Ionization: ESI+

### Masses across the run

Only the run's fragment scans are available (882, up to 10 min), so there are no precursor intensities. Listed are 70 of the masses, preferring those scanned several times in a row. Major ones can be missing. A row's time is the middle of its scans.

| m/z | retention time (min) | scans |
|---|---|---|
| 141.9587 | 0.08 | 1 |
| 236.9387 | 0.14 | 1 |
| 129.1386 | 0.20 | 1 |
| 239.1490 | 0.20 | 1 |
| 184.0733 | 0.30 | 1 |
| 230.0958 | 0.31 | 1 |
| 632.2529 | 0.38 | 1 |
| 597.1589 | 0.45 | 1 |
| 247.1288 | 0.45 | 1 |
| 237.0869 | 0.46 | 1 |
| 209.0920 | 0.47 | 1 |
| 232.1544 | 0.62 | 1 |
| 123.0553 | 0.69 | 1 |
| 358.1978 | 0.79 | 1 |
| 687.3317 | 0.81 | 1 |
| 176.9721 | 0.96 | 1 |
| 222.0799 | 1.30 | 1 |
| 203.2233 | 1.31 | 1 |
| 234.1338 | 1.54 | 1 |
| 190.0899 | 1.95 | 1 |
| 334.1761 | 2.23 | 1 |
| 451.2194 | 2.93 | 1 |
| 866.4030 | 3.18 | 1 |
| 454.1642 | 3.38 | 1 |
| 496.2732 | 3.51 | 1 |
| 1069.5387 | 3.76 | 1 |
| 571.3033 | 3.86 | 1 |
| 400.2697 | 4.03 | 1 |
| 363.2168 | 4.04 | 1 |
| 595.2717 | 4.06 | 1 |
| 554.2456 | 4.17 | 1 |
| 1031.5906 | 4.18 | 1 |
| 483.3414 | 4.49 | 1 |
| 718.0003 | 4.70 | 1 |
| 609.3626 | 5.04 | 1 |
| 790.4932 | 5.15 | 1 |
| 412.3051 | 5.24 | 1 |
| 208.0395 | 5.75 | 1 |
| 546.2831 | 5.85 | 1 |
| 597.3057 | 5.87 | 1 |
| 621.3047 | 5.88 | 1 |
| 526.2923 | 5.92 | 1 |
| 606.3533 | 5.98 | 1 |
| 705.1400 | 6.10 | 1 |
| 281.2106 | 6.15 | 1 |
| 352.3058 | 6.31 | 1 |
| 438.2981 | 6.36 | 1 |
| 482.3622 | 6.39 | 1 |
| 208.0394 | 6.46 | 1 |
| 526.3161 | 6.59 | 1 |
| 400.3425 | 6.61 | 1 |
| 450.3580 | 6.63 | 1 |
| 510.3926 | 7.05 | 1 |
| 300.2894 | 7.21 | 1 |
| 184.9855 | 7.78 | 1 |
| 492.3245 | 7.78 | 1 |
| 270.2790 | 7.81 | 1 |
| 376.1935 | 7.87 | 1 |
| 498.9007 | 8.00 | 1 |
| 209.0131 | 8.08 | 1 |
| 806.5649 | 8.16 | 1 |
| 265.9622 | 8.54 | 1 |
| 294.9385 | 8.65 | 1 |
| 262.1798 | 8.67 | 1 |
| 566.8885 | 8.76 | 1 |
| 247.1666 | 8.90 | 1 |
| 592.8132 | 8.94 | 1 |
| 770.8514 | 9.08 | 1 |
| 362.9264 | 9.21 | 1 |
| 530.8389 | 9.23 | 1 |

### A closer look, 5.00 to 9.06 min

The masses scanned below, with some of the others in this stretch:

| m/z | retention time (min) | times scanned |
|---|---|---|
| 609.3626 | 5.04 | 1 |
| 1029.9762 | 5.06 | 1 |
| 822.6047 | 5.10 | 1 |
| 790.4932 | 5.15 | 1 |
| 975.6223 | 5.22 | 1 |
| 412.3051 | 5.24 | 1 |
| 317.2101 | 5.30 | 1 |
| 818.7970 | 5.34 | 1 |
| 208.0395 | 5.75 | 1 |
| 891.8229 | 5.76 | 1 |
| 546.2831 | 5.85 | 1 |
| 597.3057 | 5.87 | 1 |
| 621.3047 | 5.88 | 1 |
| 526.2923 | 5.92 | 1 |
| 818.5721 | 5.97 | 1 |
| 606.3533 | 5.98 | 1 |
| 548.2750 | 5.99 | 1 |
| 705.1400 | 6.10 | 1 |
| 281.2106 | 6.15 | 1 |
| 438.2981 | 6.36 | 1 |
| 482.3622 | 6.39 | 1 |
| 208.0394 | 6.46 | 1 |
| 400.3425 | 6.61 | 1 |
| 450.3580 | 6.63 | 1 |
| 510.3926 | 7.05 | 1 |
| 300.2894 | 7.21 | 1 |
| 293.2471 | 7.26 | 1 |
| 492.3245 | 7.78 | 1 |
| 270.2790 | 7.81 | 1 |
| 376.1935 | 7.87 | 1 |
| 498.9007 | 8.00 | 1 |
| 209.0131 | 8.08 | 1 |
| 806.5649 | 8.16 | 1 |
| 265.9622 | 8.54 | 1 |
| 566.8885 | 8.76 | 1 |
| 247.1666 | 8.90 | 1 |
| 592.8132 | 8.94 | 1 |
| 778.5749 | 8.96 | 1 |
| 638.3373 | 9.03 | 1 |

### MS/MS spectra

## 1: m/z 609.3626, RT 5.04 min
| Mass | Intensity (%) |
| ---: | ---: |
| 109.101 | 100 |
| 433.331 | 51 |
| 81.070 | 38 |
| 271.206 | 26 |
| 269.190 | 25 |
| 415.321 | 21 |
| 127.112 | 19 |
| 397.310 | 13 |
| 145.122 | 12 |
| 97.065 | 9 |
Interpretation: Likely formula C33H52O10 ([M+H]+, ion C33H53O10+). Likely class: Steroids and steroid derivatives.
Fragment ions: 81.070 C6H9+; 97.065 C6H9O+; 109.101 C8H13+; 127.112 C8H15O+; 145.122 C8H17O2+; 269.190 C19H25O+; 271.206 C19H27O+; 397.310 C27H41O2+; 415.321 C27H43O3+; 433.331 C27H45O4+

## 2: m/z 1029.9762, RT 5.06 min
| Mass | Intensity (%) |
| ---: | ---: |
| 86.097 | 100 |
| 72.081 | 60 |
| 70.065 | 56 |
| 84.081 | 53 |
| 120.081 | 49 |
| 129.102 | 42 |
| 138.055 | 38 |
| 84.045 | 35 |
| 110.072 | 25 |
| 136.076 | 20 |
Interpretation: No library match. Formula: undetermined. Low-mass fragments fit 138.055 C7H8NO2+, 136.076 C8H10NO+, 129.102 C6H13N2O+, 120.081 C8H10N+, 110.072 C5H8N3+, 86.097 C5H12N+, 84.081 C5H10N+, 84.045 C4H6NO+, 72.081 C4H10N+, 70.065 C4H8N+. Possible markers: 136.076 (tyrosine immonium), 120.081 (phenylalanine immonium), 110.072 (histidine immonium).

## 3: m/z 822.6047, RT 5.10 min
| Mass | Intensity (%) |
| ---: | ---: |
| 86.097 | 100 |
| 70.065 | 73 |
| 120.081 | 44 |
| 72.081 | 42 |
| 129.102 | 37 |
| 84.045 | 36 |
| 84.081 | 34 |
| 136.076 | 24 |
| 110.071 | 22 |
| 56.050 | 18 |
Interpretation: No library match. Formula: undetermined. Low-mass fragments fit 136.076 C8H10NO+, 129.102 C6H13N2O+, 120.081 C8H10N+, 110.071 C5H8N3+, 86.097 C5H12N+, 84.081 C5H10N+, 84.045 C4H6NO+, 72.081 C4H10N+, 70.065 C4H8N+, 56.050 C3H6N+. Possible markers: 136.076 (tyrosine immonium), 120.081 (phenylalanine immonium), 110.071 (histidine immonium).

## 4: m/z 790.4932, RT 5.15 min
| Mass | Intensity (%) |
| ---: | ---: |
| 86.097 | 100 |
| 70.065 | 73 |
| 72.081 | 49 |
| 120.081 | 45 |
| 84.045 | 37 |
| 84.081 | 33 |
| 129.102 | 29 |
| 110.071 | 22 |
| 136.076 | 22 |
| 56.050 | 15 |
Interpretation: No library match. Formula: undetermined. Low-mass fragments fit 136.076 C8H10NO+, 129.102 C6H13N2O+, 120.081 C8H10N+, 110.071 C5H8N3+, 86.097 C5H12N+, 84.081 C5H10N+, 84.045 C4H6NO+, 72.081 C4H10N+, 70.065 C4H8N+, 56.050 C3H6N+. Possible markers: 136.076 (tyrosine immonium), 120.081 (phenylalanine immonium), 110.071 (histidine immonium).

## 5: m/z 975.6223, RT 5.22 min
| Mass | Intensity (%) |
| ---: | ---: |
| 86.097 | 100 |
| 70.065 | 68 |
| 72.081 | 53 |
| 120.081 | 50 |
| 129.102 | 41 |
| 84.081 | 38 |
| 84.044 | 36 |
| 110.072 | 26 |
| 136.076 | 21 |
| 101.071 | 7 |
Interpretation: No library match. Formula: undetermined. Low-mass fragments fit 136.076 C8H10NO+, 129.102 C6H13N2O+, 120.081 C8H10N+, 110.072 C5H8N3+, 101.071 C4H9N2O+, 86.097 C5H12N+, 84.081 C5H10N+, 84.044 C4H6NO+, 72.081 C4H10N+, 70.065 C4H8N+. Possible markers: 136.076 (tyrosine immonium), 120.081 (phenylalanine immonium), 110.072 (histidine immonium).

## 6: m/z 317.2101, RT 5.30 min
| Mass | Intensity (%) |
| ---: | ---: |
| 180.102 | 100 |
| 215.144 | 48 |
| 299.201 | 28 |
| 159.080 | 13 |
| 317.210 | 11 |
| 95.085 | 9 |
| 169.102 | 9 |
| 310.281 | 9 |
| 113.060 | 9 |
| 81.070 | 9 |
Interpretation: The ion is C20H29O3+. Much of the strong signal is not assigned to this ion.

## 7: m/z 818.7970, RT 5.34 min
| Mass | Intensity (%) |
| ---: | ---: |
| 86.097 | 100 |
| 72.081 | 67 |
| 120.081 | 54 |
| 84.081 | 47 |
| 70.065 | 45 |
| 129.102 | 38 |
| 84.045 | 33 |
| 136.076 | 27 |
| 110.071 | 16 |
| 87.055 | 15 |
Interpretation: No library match. Formula: undetermined. Low-mass fragments fit 136.076 C8H10NO+, 129.102 C6H13N2O+, 120.081 C8H10N+, 110.071 C5H8N3+, 87.055 C3H7N2O+, 86.097 C5H12N+, 84.081 C5H10N+, 84.045 C4H6NO+, 72.081 C4H10N+, 70.065 C4H8N+. Possible markers: 136.076 (tyrosine immonium), 120.081 (phenylalanine immonium), 110.071 (histidine immonium).

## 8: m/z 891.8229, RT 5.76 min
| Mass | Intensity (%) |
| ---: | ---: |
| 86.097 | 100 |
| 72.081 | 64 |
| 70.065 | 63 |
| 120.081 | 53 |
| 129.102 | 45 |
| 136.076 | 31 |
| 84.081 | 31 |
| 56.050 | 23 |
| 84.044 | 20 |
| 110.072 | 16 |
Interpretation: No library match. Formula: undetermined. Low-mass fragments fit 136.076 C8H10NO+, 120.081 C8H10N+, 86.097 C5H12N+, 84.081 C5H10N+, 84.044 C4H6NO+, 72.081 C4H10N+, 70.065 C4H8N+, 56.050 C3H6N+. Possible markers: 136.076 (tyrosine immonium), 120.081 (phenylalanine immonium), 86.097 (leucine or isoleucine immonium).

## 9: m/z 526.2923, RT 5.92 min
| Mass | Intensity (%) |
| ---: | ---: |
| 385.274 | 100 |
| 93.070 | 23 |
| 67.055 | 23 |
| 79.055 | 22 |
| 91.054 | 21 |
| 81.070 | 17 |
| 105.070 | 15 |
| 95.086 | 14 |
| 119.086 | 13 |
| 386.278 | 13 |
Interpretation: [M+H]+ of LPE 22:6, C27H44NO7P (rule-based lipid annotation).
Fragment ions: 67.055 C5H7+; 79.055 C6H7+; 81.070 C6H9+; 91.054 C7H7+; 93.070 C7H9+; 95.086 C7H11+; 105.070 C8H9+; 119.086 C9H11+; 385.274 C25H37O3+

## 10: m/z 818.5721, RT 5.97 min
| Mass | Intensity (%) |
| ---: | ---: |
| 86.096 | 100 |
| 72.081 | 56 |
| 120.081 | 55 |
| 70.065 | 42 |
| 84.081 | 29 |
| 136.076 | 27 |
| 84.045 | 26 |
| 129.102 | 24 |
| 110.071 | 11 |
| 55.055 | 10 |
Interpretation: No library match. Formula: undetermined. Low-mass fragments fit 136.076 C8H10NO+, 129.102 C6H13N2O+, 120.081 C8H10N+, 110.071 C5H8N3+, 86.096 C5H12N+, 84.081 C5H10N+, 84.045 C4H6NO+, 72.081 C4H10N+, 70.065 C4H8N+, 55.055 C4H7+. Possible markers: 136.076 (tyrosine immonium), 120.081 (phenylalanine immonium), 86.096 (leucine or isoleucine immonium).

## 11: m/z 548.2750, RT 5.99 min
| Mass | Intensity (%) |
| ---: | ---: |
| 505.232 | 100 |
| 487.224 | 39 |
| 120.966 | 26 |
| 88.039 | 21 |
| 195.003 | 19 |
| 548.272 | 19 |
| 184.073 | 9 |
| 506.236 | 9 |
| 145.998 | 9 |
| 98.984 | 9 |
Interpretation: Comes out with scan 9, and the two masses fit one molecule, C27H44NO7P, as [M+H]+ there and [M+Na]+ here. So this ion is probably C27H44NNaO7P+.
Fragment ions: 88.039 C3H6NO2+; 145.998 C2H6NNaO3P+; 195.003 C3H9NaO6P+; 487.224 C25H37NaO6P+ loss of C2H7NO; 505.232 C25H39NaO7P+ loss of C2H5N; 548.272 C27H44NNaO7P+ (precursor)

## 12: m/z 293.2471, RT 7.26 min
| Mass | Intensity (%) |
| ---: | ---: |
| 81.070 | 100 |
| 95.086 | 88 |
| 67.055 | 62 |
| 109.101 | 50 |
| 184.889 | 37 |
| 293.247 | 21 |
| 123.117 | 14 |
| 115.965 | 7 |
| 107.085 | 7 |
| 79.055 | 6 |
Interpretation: The ion is C19H33O2+.
Fragment ions: 67.055 C5H7+; 79.055 C6H7+; 81.070 C6H9+; 95.086 C7H11+; 107.085 C8H11+; 109.101 C8H13+; 123.117 C9H15+; 293.247 C19H33O2+ (precursor)

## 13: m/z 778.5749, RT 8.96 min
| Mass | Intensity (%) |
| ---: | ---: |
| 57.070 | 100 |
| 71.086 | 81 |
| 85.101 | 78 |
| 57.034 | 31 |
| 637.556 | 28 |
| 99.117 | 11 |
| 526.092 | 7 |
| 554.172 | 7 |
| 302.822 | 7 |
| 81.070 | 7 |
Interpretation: The ion is C45H81NO7P+.
Fragment ions: 57.034 C3H5O+; 57.070 C4H9+; 71.086 C5H11+; 81.070 C6H9+; 85.101 C6H13+; 99.117 C7H15+; 637.556 C43H73O3+

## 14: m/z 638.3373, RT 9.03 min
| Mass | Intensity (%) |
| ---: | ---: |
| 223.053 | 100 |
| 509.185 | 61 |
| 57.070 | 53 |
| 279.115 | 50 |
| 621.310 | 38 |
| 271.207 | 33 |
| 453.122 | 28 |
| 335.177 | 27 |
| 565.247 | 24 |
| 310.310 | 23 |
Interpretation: The ion is C33H54NO7P2+.
Fragment ions: 57.070 C4H9+; 223.053 C11H12O3P+; 271.207 C19H27O+; 279.115 C15H20O3P+; 310.310 C20H40NO+; 335.177 C19H28O3P+; 453.122 C21H27O7P2+; 509.185 C25H35O7P2+; 565.247 C29H43O7P2+ loss of C4H11N; 621.310 C33H51O7P2+ loss of NH3

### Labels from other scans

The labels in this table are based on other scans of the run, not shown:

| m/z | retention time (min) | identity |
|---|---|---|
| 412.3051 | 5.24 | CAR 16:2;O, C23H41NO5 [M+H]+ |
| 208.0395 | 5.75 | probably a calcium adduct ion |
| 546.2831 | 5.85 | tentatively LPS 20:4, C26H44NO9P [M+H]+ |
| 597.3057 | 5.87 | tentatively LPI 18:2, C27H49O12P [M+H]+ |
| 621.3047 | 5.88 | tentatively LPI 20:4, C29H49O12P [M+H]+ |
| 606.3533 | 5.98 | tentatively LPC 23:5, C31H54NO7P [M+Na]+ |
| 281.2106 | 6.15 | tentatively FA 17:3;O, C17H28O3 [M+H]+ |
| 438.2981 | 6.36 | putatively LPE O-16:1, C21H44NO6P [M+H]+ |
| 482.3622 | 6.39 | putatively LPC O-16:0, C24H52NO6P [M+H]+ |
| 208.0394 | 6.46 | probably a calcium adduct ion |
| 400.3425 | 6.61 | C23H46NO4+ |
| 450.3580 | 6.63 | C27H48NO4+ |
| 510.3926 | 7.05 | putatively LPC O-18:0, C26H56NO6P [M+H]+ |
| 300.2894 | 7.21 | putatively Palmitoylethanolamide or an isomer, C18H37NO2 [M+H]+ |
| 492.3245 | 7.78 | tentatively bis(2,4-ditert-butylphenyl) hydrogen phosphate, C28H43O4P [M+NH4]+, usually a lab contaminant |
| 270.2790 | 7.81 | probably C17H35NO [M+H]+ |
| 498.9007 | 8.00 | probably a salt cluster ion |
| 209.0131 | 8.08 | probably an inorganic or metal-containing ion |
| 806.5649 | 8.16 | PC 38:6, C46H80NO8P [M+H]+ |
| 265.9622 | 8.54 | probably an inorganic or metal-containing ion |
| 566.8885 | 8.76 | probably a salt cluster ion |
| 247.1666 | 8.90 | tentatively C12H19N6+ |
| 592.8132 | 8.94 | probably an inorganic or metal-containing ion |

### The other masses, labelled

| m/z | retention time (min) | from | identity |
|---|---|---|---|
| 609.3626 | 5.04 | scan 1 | probably C33H52O10 [M+H]+ |
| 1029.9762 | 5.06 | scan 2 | no label |
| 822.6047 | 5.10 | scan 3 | no label |
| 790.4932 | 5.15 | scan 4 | no label |
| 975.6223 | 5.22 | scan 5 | no label |
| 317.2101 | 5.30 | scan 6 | probably C20H29O3+ (the spectrum may be mixed) |
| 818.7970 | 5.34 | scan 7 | no label |
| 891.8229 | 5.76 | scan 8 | no label |
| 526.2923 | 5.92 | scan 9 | LPE 22:6, C27H44NO7P [M+H]+ |
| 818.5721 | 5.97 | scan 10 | no label |
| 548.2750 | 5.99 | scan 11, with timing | probably [M+Na]+ of the molecule that gives 526.2923 (LPE 22:6) |
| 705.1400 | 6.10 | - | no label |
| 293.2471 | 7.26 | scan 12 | C19H33O2+ |
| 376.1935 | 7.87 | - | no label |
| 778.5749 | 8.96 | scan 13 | C45H81NO7P+ |
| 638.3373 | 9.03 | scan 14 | C33H54NO7P2+ |

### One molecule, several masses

- At 5.92 min, 2 masses probably come from one molecule, LPE 22:6 (C27H44NO7P): 526.2923 [M+H]+ and 548.2750 [M+Na]+.